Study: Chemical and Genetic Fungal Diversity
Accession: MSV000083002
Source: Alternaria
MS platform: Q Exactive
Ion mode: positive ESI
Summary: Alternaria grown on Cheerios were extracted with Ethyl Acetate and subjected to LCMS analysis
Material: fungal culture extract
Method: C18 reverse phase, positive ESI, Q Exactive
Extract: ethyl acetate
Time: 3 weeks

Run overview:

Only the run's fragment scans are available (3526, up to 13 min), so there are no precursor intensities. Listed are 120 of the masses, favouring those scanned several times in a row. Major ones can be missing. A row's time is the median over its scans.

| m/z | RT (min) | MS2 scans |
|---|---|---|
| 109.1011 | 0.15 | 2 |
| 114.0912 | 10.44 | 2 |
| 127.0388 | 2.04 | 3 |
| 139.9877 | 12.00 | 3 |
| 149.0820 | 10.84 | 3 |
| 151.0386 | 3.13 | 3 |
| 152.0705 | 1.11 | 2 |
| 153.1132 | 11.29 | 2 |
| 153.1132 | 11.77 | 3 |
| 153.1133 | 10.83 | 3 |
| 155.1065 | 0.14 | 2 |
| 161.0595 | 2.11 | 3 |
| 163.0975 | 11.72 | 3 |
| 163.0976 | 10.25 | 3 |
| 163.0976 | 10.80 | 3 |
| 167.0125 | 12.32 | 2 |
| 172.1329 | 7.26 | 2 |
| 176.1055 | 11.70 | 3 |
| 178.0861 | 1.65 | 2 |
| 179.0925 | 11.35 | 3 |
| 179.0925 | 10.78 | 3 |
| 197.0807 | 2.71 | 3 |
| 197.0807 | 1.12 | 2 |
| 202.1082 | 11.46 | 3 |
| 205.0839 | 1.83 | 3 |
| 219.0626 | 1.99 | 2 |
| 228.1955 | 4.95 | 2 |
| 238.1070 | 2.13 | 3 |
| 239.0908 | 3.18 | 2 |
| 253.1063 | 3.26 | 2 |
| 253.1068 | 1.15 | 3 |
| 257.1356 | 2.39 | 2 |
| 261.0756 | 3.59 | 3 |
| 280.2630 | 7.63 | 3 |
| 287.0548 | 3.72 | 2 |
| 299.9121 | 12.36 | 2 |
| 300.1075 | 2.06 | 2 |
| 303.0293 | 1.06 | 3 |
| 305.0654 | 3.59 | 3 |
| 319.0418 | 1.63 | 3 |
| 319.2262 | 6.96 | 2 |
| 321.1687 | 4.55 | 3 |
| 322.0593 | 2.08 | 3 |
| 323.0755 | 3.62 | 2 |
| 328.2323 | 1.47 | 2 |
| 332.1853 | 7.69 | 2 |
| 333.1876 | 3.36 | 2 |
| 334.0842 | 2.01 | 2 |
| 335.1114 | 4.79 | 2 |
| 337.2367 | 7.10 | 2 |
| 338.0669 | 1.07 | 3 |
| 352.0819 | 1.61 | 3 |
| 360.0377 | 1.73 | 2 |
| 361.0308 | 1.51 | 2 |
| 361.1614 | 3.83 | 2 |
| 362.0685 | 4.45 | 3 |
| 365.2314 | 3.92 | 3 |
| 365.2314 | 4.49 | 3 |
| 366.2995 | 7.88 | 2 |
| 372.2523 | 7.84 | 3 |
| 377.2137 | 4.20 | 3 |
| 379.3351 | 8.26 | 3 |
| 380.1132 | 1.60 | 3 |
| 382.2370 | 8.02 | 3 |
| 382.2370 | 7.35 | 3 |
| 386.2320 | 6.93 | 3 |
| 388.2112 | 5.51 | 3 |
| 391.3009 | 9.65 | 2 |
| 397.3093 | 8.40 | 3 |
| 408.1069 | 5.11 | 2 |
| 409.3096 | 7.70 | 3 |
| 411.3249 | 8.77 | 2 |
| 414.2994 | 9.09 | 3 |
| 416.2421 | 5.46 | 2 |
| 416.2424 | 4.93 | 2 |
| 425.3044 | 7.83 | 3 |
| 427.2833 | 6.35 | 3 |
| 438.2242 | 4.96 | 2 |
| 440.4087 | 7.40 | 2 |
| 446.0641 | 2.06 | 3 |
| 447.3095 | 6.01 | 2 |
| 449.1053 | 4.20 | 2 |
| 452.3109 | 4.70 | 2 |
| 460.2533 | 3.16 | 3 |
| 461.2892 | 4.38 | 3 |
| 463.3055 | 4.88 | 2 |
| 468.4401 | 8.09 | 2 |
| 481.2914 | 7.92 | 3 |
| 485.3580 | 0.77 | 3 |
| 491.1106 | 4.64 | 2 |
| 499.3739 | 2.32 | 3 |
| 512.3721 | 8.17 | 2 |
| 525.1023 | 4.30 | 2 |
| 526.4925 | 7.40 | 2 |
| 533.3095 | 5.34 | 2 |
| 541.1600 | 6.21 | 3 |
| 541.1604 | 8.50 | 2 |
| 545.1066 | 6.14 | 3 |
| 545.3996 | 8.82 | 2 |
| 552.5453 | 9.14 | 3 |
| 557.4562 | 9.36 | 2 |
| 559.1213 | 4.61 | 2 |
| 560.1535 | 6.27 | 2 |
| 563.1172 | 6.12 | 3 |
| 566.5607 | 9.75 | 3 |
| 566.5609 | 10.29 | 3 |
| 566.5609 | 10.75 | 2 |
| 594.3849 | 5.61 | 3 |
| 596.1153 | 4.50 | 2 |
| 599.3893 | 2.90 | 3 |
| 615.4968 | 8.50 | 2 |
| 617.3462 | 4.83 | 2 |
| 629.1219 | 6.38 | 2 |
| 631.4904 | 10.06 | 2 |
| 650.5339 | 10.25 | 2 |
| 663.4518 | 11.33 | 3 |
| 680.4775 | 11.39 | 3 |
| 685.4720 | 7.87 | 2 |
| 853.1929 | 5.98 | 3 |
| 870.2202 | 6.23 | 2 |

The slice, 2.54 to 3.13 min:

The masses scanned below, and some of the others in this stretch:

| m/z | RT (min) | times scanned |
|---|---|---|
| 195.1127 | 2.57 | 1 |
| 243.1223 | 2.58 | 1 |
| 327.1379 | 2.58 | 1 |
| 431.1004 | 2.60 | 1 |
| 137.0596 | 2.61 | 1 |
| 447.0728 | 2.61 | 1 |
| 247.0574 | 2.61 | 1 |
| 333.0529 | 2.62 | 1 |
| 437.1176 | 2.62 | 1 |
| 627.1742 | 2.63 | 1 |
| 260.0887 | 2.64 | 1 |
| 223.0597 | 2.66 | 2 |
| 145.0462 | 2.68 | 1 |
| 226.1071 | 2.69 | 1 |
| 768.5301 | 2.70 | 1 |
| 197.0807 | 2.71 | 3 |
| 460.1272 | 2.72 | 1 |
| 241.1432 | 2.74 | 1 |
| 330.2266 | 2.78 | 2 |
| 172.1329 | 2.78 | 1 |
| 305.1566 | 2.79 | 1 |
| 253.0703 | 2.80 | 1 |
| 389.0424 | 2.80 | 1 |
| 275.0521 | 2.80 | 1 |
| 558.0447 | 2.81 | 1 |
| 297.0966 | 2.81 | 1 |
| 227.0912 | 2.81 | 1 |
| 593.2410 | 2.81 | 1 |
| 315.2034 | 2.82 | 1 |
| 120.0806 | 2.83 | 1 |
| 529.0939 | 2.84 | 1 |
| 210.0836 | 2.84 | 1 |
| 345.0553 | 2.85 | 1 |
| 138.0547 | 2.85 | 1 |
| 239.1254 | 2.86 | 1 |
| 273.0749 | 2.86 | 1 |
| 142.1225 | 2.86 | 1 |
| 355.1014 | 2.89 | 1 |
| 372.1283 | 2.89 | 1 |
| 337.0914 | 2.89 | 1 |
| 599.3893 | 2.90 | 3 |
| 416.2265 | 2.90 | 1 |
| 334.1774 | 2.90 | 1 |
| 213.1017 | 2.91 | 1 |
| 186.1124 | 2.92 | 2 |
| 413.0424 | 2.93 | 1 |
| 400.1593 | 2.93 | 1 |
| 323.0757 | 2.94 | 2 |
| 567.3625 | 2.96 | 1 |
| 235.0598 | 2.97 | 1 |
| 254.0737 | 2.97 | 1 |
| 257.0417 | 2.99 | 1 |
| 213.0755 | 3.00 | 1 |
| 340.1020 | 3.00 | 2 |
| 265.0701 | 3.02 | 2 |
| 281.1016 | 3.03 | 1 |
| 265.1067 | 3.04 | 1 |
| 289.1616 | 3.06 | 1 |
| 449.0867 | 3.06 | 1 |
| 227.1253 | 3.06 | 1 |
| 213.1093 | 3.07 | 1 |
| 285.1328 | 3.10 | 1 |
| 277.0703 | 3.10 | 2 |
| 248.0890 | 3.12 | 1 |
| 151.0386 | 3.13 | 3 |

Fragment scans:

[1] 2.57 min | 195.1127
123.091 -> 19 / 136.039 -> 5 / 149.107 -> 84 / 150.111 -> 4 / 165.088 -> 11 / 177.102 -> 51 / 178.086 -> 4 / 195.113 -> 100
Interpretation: Ion formula C10H15N2O2+; adduct and structure open.
Fragment ions:
123.091 = C7H11N2+ (C3H4O2 lost)
136.039 = C7H6NO2+ (C3H9N lost)
149.107 = C9H13N2+ (CH2O2 lost)
177.102 = C10H13N2O+ (H2O lost)
178.086 = C10H12NO2+ (NH3 lost)
195.113 = C10H15N2O2+ precursor
Candidates for C10H14N2O2 [M+H]+, with the chance of each:
3-ethyl-4-(1H-imidazol-5-ylmethyl)oxolan-2-one, CCC1C(=O)OCC1Cc1cnc[nH]1, p=11%
Laccarin, CC(O)=C1C(O)=NC2C1=NCCC2C, p=7%
3-(4,5,6,7-tetrahydro-1H-benzimidazol-2-yl)propanoic acid, O=C(O)CCc1nc2c([nH]1)CCCC2, p=4%
other, p=78%

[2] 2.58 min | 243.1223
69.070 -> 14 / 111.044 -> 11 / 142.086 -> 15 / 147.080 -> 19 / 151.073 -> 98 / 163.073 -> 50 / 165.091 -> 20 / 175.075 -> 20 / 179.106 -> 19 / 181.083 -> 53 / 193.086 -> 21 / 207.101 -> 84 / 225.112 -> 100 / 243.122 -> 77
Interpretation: Ion C12H19O5+, likely [M+H]+ of C12H18O5; structure open.
Fragment ions:
69.070 = C5H9+ (C7H10O5 lost)
111.044 = C6H7O2+ (C6H12O3 lost)
147.080 = C10H11O+
165.091 = C10H13O2+ (C2H6O3 lost)
175.075 = C11H11O2+
179.106 = C11H15O2+ (CH2O2 + H2O lost)
193.086 = C11H13O3+
207.101 = C12H15O3+ (2 H2O lost)
225.112 = C12H17O4+ (H2O lost)
243.122 = C12H19O5+ precursor

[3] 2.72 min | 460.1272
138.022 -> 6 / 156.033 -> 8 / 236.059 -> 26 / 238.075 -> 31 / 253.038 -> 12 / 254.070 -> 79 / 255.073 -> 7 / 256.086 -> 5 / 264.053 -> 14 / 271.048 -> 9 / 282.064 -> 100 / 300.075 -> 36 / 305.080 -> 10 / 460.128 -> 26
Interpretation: Formula only (level 4): ion C18H16F2N9O4+; adduct uncertain.
Fragment ions:
236.059 = C6H8F2N5O3+
238.075 = C6H10F2N5O3+
254.070 = C6H10F2N5O4+
264.053 = C7H8F2N5O4+ (C11H8N4 lost)
282.064 = C11H5FN9+ (C7H11FO4 lost)
300.075 = C11H7FN9O+ (C7H9FO3 lost)
305.080 = C9H11F2N6O4+ (C9H5N3 lost)
460.128 = C18H16F2N9O4+ precursor

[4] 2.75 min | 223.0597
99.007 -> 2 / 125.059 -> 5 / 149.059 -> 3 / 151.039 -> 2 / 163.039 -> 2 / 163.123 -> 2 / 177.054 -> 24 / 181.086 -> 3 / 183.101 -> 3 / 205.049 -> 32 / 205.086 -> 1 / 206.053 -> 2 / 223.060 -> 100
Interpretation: Ion C11H11O5+, likely [M+H]+ of C11H10O5; structure open.
Fragment ions:
99.007 = C4H3O3+ (C7H8O2 lost)
125.059 = C7H9O2+ (C4H2O3 lost)
149.059 = C9H9O2+ (C2H2O3 lost)
151.039 = C8H7O3+ (C3H4O2 lost)
163.039 = C9H7O3+ (C2H4O2 lost)
177.054 = C10H9O3+ (CH2O2 lost)
205.049 = C11H9O4+ (H2O lost)
223.060 = C11H11O5+ precursor

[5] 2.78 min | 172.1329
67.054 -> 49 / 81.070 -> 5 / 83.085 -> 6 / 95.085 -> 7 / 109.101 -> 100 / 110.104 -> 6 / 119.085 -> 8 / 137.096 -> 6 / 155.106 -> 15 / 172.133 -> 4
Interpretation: Ion formula C9H18NO2+; adduct and structure open.
Fragment ions:
67.054 = C5H7+ (C4H11NO2 lost)
81.070 = C6H9+ (C3H9NO2 lost)
83.085 = C6H11+ (C3H7NO2 lost)
95.085 = C7H11+ (C2H7NO2 lost)
109.101 = C8H13+ (CH5NO2 lost)
119.085 = C9H11+ (2 H2O + NH3 lost)
137.096 = C9H13O+ (H2O + NH3 lost)
155.106 = C9H15O2+ (NH3 lost)
172.133 = C9H18NO2+ precursor

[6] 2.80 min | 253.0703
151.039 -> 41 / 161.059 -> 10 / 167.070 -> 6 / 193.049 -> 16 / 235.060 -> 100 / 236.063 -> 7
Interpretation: Ion C12H13O6+, likely [M+H]+ of C12H12O6; structure open.
Fragment ions:
151.039 = C8H7O3+ (C4H6O3 lost)
161.059 = C10H9O2+ (C2H4O4 lost)
167.070 = C9H11O3+ (C3H2O3 lost)
193.049 = C10H9O4+ (C2H4O2 lost)
235.060 = C12H11O5+ (H2O lost)
Candidates for C12H12O6 [M+H]+, with the chance of each:
Cc1cc(O)cc2c1C(=O)CC(O)(CC(=O)O)O2 (in silico), p=10%
5-(2,4-dihydroxy-6-methylphenyl)-3,5-dioxopentanoic acid, Cc1cc(O)cc(O)c1C(=O)CC(=O)CC(=O)O, p=6%
CC1(O)CC(=O)c2c(CC(=O)O)cc(O)cc2O1 (in silico), p=6%
other, p=78%

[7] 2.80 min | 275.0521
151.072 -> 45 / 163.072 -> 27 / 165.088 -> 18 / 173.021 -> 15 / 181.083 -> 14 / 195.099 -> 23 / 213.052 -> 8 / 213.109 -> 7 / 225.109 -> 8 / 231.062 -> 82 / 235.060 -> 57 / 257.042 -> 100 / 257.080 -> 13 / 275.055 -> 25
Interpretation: Comes out with scan 6, and together they fit one molecule, C12H12O6, as [M+H]+ there and [M+Na]+ here. That would make the ion C12H12NaO6+.
Fragment ions:
173.021 = C8H6NaO3+ (C4H6O3 lost)
213.052 = C11H10NaO3+ (CH2O3 lost)
231.062 = C11H12NaO4+ (CO2 lost)
235.060 = C12H11O5+ (HNaO lost)
257.042 = C12H10NaO5+ (H2O lost)
275.055 = C12H12NaO6+ precursor

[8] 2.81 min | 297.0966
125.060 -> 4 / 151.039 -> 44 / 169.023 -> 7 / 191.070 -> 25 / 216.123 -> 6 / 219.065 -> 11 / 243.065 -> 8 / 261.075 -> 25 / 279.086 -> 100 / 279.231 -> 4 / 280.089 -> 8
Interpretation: Ion C14H17O7+, likely [M+H]+ of C14H16O7; structure open.
Fragment ions:
125.060 = C7H9O2+ (C7H8O5 lost)
151.039 = C8H7O3+ (C6H10O4 lost)
191.070 = C11H11O3+ (C3H6O4 lost)
219.065 = C12H11O4+ (C2H6O3 lost)
243.065 = C14H11O4+ (3 H2O lost)
261.075 = C14H13O5+ (2 H2O lost)
279.086 = C14H15O6+ (H2O lost)
Candidates for C14H16O7 [M+H]+, with the chance of each:
Cc1cc(O)cc2c1C(=O)CC(O)(CC(O)CC(=O)O)O2 (in silico), p=10%
CC(=O)Oc1cc(O)c(C)cc1C(=O)CC(O)CC(=O)O, p=9%
other, p=81%

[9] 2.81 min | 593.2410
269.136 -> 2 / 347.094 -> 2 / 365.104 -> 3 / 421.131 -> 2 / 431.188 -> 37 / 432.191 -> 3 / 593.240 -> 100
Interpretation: Ion C24H42NaO15+, likely [M+Na]+ of C24H42O15; structure open.
Fragment ions:
269.136 = C12H22NaO5+
347.094 = C12H20NaO10+
365.104 = C12H22NaO11+
421.131 = C15H26NaO12+ (C9H16O3 lost)
431.188 = C18H32NaO10+ (C6H10O5 lost)
593.240 = C24H42NaO15+ precursor

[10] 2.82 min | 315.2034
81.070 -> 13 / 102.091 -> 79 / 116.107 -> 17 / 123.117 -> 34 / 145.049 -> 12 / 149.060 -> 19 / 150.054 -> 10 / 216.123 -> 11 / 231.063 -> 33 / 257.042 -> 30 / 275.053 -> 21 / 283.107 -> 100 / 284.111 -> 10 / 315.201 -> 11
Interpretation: Small ions: 150.054 C8H8NO2+, 123.117 C9H15+, 116.107 C6H14NO+, 102.091 C5H12NO+, 81.070 C6H9+.

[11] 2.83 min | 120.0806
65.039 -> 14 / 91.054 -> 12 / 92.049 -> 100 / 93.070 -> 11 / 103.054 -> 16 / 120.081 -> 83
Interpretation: Ion formula C8H10N+; adduct and structure open.
Fragment ions:
65.039 = C5H5+ (C3H5N lost)
91.054 = C7H7+ (CH3N lost)
92.049 = C6H6N+ (C2H4 lost)
93.070 = C7H9+ (HCN lost)
103.054 = C8H7+ (NH3 lost)
120.081 = C8H10N+ precursor

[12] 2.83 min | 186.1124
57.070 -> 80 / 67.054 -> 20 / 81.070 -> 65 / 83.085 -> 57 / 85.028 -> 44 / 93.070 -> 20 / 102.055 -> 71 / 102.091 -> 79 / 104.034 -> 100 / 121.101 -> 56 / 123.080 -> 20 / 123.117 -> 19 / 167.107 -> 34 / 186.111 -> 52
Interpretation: Ion formula C9H16NO3+; adduct and structure open.
Fragment ions:
57.070 = C4H9+ (C5H7NO3 lost)
67.054 = C5H7+ (C4H9NO3 lost)
81.070 = C6H9+ (C3H7NO3 lost)
83.085 = C6H11+ (C3H5NO3 lost)
85.028 = C4H5O2+ (C5H11NO lost)
93.070 = C7H9+ (C2H7NO3 lost)
102.055 = C4H8NO2+ (C5H8O lost)
102.091 = C5H12NO+ (C4H4O2 lost)
104.034 = C3H6NO3+ (C6H10 lost)
123.080 = C8H11O+ (CH5NO2 lost)
186.111 = C9H16NO3+ precursor

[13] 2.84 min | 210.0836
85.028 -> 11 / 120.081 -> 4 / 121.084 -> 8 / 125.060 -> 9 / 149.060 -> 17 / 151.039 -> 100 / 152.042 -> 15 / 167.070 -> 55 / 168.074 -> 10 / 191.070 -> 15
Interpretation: Best ion formula, uncertain: C11H13O4+. The selected precursor is its M+1 isotope peak.

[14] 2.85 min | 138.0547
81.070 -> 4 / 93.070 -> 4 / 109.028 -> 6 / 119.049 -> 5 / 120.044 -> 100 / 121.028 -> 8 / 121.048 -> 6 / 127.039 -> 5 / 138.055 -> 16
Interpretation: Ion formula C7H8NO2+; adduct and structure open.
Fragment ions:
109.028 = C6H5O2+ (CH3N lost)
120.044 = C7H6NO+ (H2O lost)
121.028 = C7H5O2+ (NH3 lost)
138.055 = C7H8NO2+ precursor

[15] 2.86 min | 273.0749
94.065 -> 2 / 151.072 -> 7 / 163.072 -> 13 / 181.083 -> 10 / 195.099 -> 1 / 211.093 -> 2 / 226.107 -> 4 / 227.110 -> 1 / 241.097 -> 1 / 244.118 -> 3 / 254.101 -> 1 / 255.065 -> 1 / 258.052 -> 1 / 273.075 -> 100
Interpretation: Best ion formula, uncertain: C15H13O5+. A better scan would help confirm this.

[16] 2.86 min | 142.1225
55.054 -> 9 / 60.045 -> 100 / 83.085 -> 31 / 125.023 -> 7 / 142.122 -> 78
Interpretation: Ion C8H16NO+, likely [M+H]+ of C8H15NO; structure open.
Fragment ions:
55.054 = C4H7+ (C4H9NO lost)
60.045 = C2H6NO+ (C6H10 lost)
83.085 = C6H11+ (C2H5NO lost)
142.122 = C8H16NO+ precursor
Candidates for C8H15NO [M+H]+, with the chance of each:
N-Cyclohexylacetamide, CC(=O)NC1CCCCC1, p=47%
other, p=53%

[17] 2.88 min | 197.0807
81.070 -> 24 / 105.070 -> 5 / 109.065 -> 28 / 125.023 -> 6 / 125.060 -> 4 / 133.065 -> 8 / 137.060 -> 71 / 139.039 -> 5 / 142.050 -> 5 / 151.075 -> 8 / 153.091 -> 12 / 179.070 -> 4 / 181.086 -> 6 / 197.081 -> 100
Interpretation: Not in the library, but it fragments like Terrein (CCCC1CC(=O)C(=O)C1=O) offset by +42.0106 = +C2H2O. 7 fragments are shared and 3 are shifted. Likely C10H12O4, observed as [M+H]+. The formula is firmer than the structure.
Fragment ions:
81.070 = C6H9+ (C4H4O4 lost)
109.065 = C7H9O+ (C3H4O3 lost)
133.065 = C9H9O+ (CH2O2 + H2O lost)
137.060 = C8H9O2+ (C2H4O2 lost)
151.075 = C9H11O2+ (CH2O2 lost)
179.070 = C10H11O3+ (H2O lost)
197.081 = C10H13O4+ precursor

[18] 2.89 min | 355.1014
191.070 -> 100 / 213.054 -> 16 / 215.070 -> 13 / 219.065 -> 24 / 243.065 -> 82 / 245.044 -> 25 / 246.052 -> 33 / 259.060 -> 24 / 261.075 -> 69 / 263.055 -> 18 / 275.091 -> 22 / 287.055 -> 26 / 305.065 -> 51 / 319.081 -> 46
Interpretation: Ion formula C16H19O9+; adduct and structure open.
Fragment ions:
191.070 = C11H11O3+ (C5H8O6 lost)
213.054 = C13H9O3+
215.070 = C13H11O3+ (C3H8O6 lost)
219.065 = C12H11O4+ (C4H8O5 lost)
243.065 = C14H11O4+
245.044 = C13H9O5+
246.052 = C13H10O5+•
259.060 = C14H11O5+
261.075 = C14H13O5+ (C2H6O4 lost)
263.055 = C13H11O6+ (C3H8O3 lost)
275.091 = C15H15O5+ (CH4O4 lost)
287.055 = C15H11O6+
305.065 = C15H13O7+
319.081 = C16H15O7+ (2 H2O lost)

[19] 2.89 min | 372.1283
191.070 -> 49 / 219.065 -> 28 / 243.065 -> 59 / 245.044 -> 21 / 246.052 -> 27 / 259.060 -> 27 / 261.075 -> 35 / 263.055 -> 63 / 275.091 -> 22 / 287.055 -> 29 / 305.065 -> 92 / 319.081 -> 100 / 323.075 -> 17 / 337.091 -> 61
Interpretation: Ion C16H22NO9+, likely [M+NH4]+ of C16H18O9; structure open.
Fragment ions:
191.070 = C11H11O3+ (C5H11NO6 lost)
219.065 = C12H11O4+ (C4H11NO5 lost)
243.065 = C14H11O4+
245.044 = C13H9O5+
246.052 = C13H10O5+•
259.060 = C14H11O5+
261.075 = C14H13O5+
263.055 = C13H11O6+
275.091 = C15H15O5+
287.055 = C15H11O6+
305.065 = C15H13O7+
319.081 = C16H15O7+ (2 H2O + NH3 lost)
323.075 = C15H15O8+
337.091 = C16H17O8+ (H2O + NH3 lost)

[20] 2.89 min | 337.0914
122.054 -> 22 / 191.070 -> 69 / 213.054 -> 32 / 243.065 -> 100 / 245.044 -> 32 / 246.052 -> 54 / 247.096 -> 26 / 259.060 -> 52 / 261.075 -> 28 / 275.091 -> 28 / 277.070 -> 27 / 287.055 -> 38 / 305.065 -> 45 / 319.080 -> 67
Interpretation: Appears at about the same time as scan 19, and together they fit one molecule, C16H18O9, as [M+NH4]+ there and [M+H-H2O]+ here. That would make the ion C16H17O8+.
Fragment ions:
191.070 = C11H11O3+ (C5H6O5 lost)
213.054 = C13H9O3+ (C3H8O5 lost)
243.065 = C14H11O4+ (C2H6O4 lost)
245.044 = C13H9O5+ (C3H8O3 lost)
246.052 = C13H10O5+•
247.096 = C14H15O4+ (C2H2O4 lost)
259.060 = C14H11O5+ (C2H6O3 lost)
261.075 = C14H13O5+ (C2H4O3 lost)
275.091 = C15H15O5+ (CH2O3 lost)
277.070 = C14H13O6+ (C2H4O2 lost)
287.055 = C15H11O6+
305.065 = C15H13O7+ (CH4O lost)
319.080 = C16H15O7+ (H2O lost)

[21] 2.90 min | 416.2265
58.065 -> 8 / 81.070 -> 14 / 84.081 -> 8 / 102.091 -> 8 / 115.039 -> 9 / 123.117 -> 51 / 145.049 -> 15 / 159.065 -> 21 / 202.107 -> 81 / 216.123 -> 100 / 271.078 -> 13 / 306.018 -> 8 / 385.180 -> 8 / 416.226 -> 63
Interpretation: Ion C20H34NO8+, likely [M+H]+ of C20H33NO8; structure open.
Fragment ions:
58.065 = C3H8N+
81.070 = C6H9+
84.081 = C5H10N+
102.091 = C5H12NO+
115.039 = C5H7O3+
123.117 = C9H15+
145.049 = C6H9O4+
159.065 = C7H11O4+
202.107 = C9H16NO4+
216.123 = C10H18NO4+
416.226 = C20H34NO8+ precursor

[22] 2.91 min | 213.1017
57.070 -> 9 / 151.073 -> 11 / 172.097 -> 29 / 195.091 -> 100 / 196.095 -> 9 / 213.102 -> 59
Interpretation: Ion C13H13N2O+, likely [M+H]+ of C13H12N2O; structure open.
Fragment ions:
195.091 = C13H11N2+ (H2O lost)
213.102 = C13H13N2O+ precursor
Candidates for C13H12N2O [M+H]+, with the chance of each:
Cordysinin C, CC(O)c1nccc2c1[nH]c1ccccc12, p=16%
2-(9H-beta-Carbolin-1-yl)ethanol, OCCc1nccc2c1[nH]c1ccccc12, p=10%
other, p=74%

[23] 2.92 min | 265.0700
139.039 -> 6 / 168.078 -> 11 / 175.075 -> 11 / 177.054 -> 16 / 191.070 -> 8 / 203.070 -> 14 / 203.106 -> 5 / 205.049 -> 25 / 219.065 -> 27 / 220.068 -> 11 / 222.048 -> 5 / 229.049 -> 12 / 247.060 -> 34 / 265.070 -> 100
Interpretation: Ion C13H13O6+, likely [M+H]+ of C13H12O6; structure open.
Fragment ions:
139.039 = C7H7O3+ (C6H6O3 lost)
175.075 = C11H11O2+ (C2H2O4 lost)
177.054 = C10H9O3+ (C3H4O3 lost)
191.070 = C11H11O3+ (C2H2O3 lost)
203.070 = C12H11O3+ (CH2O3 lost)
205.049 = C11H9O4+ (C2H4O2 lost)
219.065 = C12H11O4+ (CH2O2 lost)
229.049 = C13H9O4+ (2 H2O lost)
247.060 = C13H11O5+ (H2O lost)
265.070 = C13H13O6+ precursor

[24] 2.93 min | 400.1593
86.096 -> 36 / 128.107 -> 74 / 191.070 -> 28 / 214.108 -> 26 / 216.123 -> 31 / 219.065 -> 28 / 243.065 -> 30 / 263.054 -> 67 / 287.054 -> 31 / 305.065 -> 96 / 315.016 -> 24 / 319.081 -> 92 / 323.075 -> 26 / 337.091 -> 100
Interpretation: Ion formula C18H26NO9+; adduct and structure open.
Fragment ions:
191.070 = C11H11O3+
214.108 = C10H16NO4+ (C8H10O5 lost)
216.123 = C10H18NO4+ (C8H8O5 lost)
219.065 = C12H11O4+ (C6H15NO5 lost)
287.054 = C15H11O6+
305.065 = C15H13O7+
319.081 = C16H15O7+
323.075 = C15H15O8+
337.091 = C16H17O8+

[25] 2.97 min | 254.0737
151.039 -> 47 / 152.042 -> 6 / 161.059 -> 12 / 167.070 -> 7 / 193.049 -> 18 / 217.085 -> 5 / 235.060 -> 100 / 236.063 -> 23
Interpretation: Best ion formula, uncertain: C12H13O6+. The selected precursor is its M+1 isotope peak.

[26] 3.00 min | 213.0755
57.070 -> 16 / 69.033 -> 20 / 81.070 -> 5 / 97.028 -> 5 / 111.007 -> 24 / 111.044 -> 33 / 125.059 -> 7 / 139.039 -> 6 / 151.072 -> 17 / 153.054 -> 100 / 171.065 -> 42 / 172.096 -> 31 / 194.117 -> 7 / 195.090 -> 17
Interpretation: Ion C10H13O5+, likely [M+H]+ of C10H12O5; structure open.
Fragment ions:
57.070 = C4H9+ (C6H4O5 lost)
69.033 = C4H5O+ (C6H8O4 lost)
81.070 = C6H9+ (C4H4O5 lost)
97.028 = C5H5O2+ (C5H8O3 lost)
111.007 = C5H3O3+ (C5H10O2 lost)
111.044 = C6H7O2+ (C4H6O3 lost)
125.059 = C7H9O2+ (C3H4O3 lost)
139.039 = C7H7O3+ (C3H6O2 lost)
153.054 = C8H9O3+ (C2H4O2 lost)
171.065 = C8H11O4+ (C2H2O lost)

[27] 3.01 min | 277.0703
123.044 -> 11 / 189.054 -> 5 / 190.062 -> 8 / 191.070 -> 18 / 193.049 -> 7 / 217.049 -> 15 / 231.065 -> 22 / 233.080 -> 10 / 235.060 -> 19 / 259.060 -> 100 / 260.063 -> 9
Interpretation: Ion C14H13O6+, likely [M+H]+ of C14H12O6; structure open.
Fragment ions:
123.044 = C7H7O2+ (C7H6O4 lost)
189.054 = C11H9O3+ (C3H4O3 lost)
191.070 = C11H11O3+ (C3H2O3 lost)
193.049 = C10H9O4+ (C4H4O2 lost)
217.049 = C12H9O4+ (C2H4O2 lost)
231.065 = C13H11O4+ (CH2O2 lost)
233.080 = C13H13O4+ (CO2 lost)
235.060 = C12H11O5+ (C2H2O lost)
259.060 = C14H11O5+ (H2O lost)
Candidates for C14H12O6 [M+H]+, with the chance of each:
CC(=O)c1c(O)cc(O)cc1Cc1cc(O)cc(=O)o1, p=24%
other, p=76%

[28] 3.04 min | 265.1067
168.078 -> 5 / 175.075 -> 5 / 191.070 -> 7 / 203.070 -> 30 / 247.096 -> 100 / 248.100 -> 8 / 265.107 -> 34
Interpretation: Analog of Dihydrocitrinone (Cc1c(O)c(C(=O)O)c(O)c2c1C(C)C(C)OC2=O); mass difference -1.9793, +CH2 -O. 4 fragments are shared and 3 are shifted. Formula C14H16O5, [M+H]+. The formula is firmer than the structure.
Fragment ions:
175.075 = C11H11O2+ (C3H6O3 lost)
203.070 = C12H11O3+ (C2H6O2 lost)
247.096 = C14H15O4+ (H2O lost)
265.107 = C14H17O5+ precursor

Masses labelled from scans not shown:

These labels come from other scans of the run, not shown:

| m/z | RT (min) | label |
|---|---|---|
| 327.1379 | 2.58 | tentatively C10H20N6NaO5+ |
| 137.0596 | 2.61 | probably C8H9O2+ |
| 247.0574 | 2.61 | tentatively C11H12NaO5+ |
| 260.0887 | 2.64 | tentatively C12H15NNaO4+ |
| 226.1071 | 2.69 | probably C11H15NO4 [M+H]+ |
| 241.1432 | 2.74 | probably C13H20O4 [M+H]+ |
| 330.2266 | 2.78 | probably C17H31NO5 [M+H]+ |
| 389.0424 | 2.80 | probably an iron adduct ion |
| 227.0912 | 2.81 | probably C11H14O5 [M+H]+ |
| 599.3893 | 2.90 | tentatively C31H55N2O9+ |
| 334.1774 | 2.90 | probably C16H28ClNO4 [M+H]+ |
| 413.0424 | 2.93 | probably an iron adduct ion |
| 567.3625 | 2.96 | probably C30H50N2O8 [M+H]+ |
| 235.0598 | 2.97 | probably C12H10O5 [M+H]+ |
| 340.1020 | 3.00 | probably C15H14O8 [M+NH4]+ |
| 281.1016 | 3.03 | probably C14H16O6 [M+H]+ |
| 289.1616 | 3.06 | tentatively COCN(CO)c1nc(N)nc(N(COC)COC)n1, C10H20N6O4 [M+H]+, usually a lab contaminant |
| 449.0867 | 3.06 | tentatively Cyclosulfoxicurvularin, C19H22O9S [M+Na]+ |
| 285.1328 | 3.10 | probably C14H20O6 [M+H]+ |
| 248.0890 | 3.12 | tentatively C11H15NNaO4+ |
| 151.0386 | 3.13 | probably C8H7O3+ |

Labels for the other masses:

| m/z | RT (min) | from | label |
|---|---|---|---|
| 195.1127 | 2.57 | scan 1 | C10H15N2O2+ |
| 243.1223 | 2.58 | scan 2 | probably C12H18O5 [M+H]+ |
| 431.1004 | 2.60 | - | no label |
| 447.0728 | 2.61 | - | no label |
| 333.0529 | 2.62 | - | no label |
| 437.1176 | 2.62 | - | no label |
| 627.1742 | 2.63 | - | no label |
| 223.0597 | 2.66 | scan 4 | probably C11H10O5 [M+H]+ |
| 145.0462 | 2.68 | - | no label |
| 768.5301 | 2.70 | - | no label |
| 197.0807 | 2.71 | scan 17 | probably C10H12O4 [M+H]+ |
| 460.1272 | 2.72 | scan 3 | C18H16F2N9O4+ |
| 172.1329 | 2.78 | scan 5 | C9H18NO2+ |
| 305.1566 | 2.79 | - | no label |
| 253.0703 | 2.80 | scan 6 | probably C12H12O6 [M+H]+ |
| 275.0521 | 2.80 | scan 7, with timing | probably [M+Na]+ of the molecule that gives 253.0703 (C12H12O6) |
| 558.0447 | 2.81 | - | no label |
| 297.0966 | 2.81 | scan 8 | probably C14H16O7 [M+H]+ |
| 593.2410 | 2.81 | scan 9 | probably C24H42O15 [M+Na]+ |
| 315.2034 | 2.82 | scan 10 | no label |
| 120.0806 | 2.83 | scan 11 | C8H10N+ |
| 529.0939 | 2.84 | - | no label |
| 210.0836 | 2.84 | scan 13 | perhaps an isotope peak of C11H13O4+ |
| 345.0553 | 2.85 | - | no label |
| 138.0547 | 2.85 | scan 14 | C7H8NO2+ |
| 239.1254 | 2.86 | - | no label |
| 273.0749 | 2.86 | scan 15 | tentatively C15H13O5+ |
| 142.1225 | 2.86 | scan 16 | probably C8H15NO [M+H]+ |
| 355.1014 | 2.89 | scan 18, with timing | probably [M+H]+ of the molecule that gives 372.1283 (C16H18O9) |
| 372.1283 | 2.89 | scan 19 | probably C16H18O9 [M+NH4]+ |
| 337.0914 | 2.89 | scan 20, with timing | probably [M+H-H2O]+ of the molecule that gives 372.1283 (C16H18O9) |
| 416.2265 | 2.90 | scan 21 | probably C20H33NO8 [M+H]+ |
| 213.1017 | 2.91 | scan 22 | probably C13H12N2O [M+H]+ |
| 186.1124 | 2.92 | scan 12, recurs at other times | C9H16NO3+ (perhaps background, or a peak's tail) |
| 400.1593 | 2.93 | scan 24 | C18H26NO9+ |
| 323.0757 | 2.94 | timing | probably [M+H]+ of the molecule that gives 340.1020 (C15H14O8) |
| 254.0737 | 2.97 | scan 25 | perhaps an isotope peak of C12H13O6+ |
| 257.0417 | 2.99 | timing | probably [M+Na]+ of the molecule that gives 235.0598 (C12H10O5) |
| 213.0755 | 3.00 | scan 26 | probably C10H12O5 [M+H]+ |
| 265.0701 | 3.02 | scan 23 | probably C13H12O6 [M+H]+ |
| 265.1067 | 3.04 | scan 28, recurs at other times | probably C14H16O5 [M+H]+ (perhaps background, or a peak's tail) |
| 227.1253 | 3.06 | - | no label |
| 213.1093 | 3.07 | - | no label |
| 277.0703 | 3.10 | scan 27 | probably C14H12O6 [M+H]+ |

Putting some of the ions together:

- At 2.80 min, 2 masses probably come from one molecule, C12H12O6: 253.0703 [M+H]+ and 275.0521 [M+Na]+.
- At 2.89 min, 3 masses probably come from one molecule, C16H18O9: 372.1283 [M+NH4]+, 355.1014 [M+H]+ and 337.0914 [M+H-H2O]+.
- At 2.97 min, 2 masses probably come from one molecule, C12H10O5: 235.0598 [M+H]+ and 257.0417 [M+Na]+.
- At 3.00 min, 2 masses probably come from one molecule, C15H14O8: 340.1020 [M+NH4]+ and 323.0757 [M+H]+.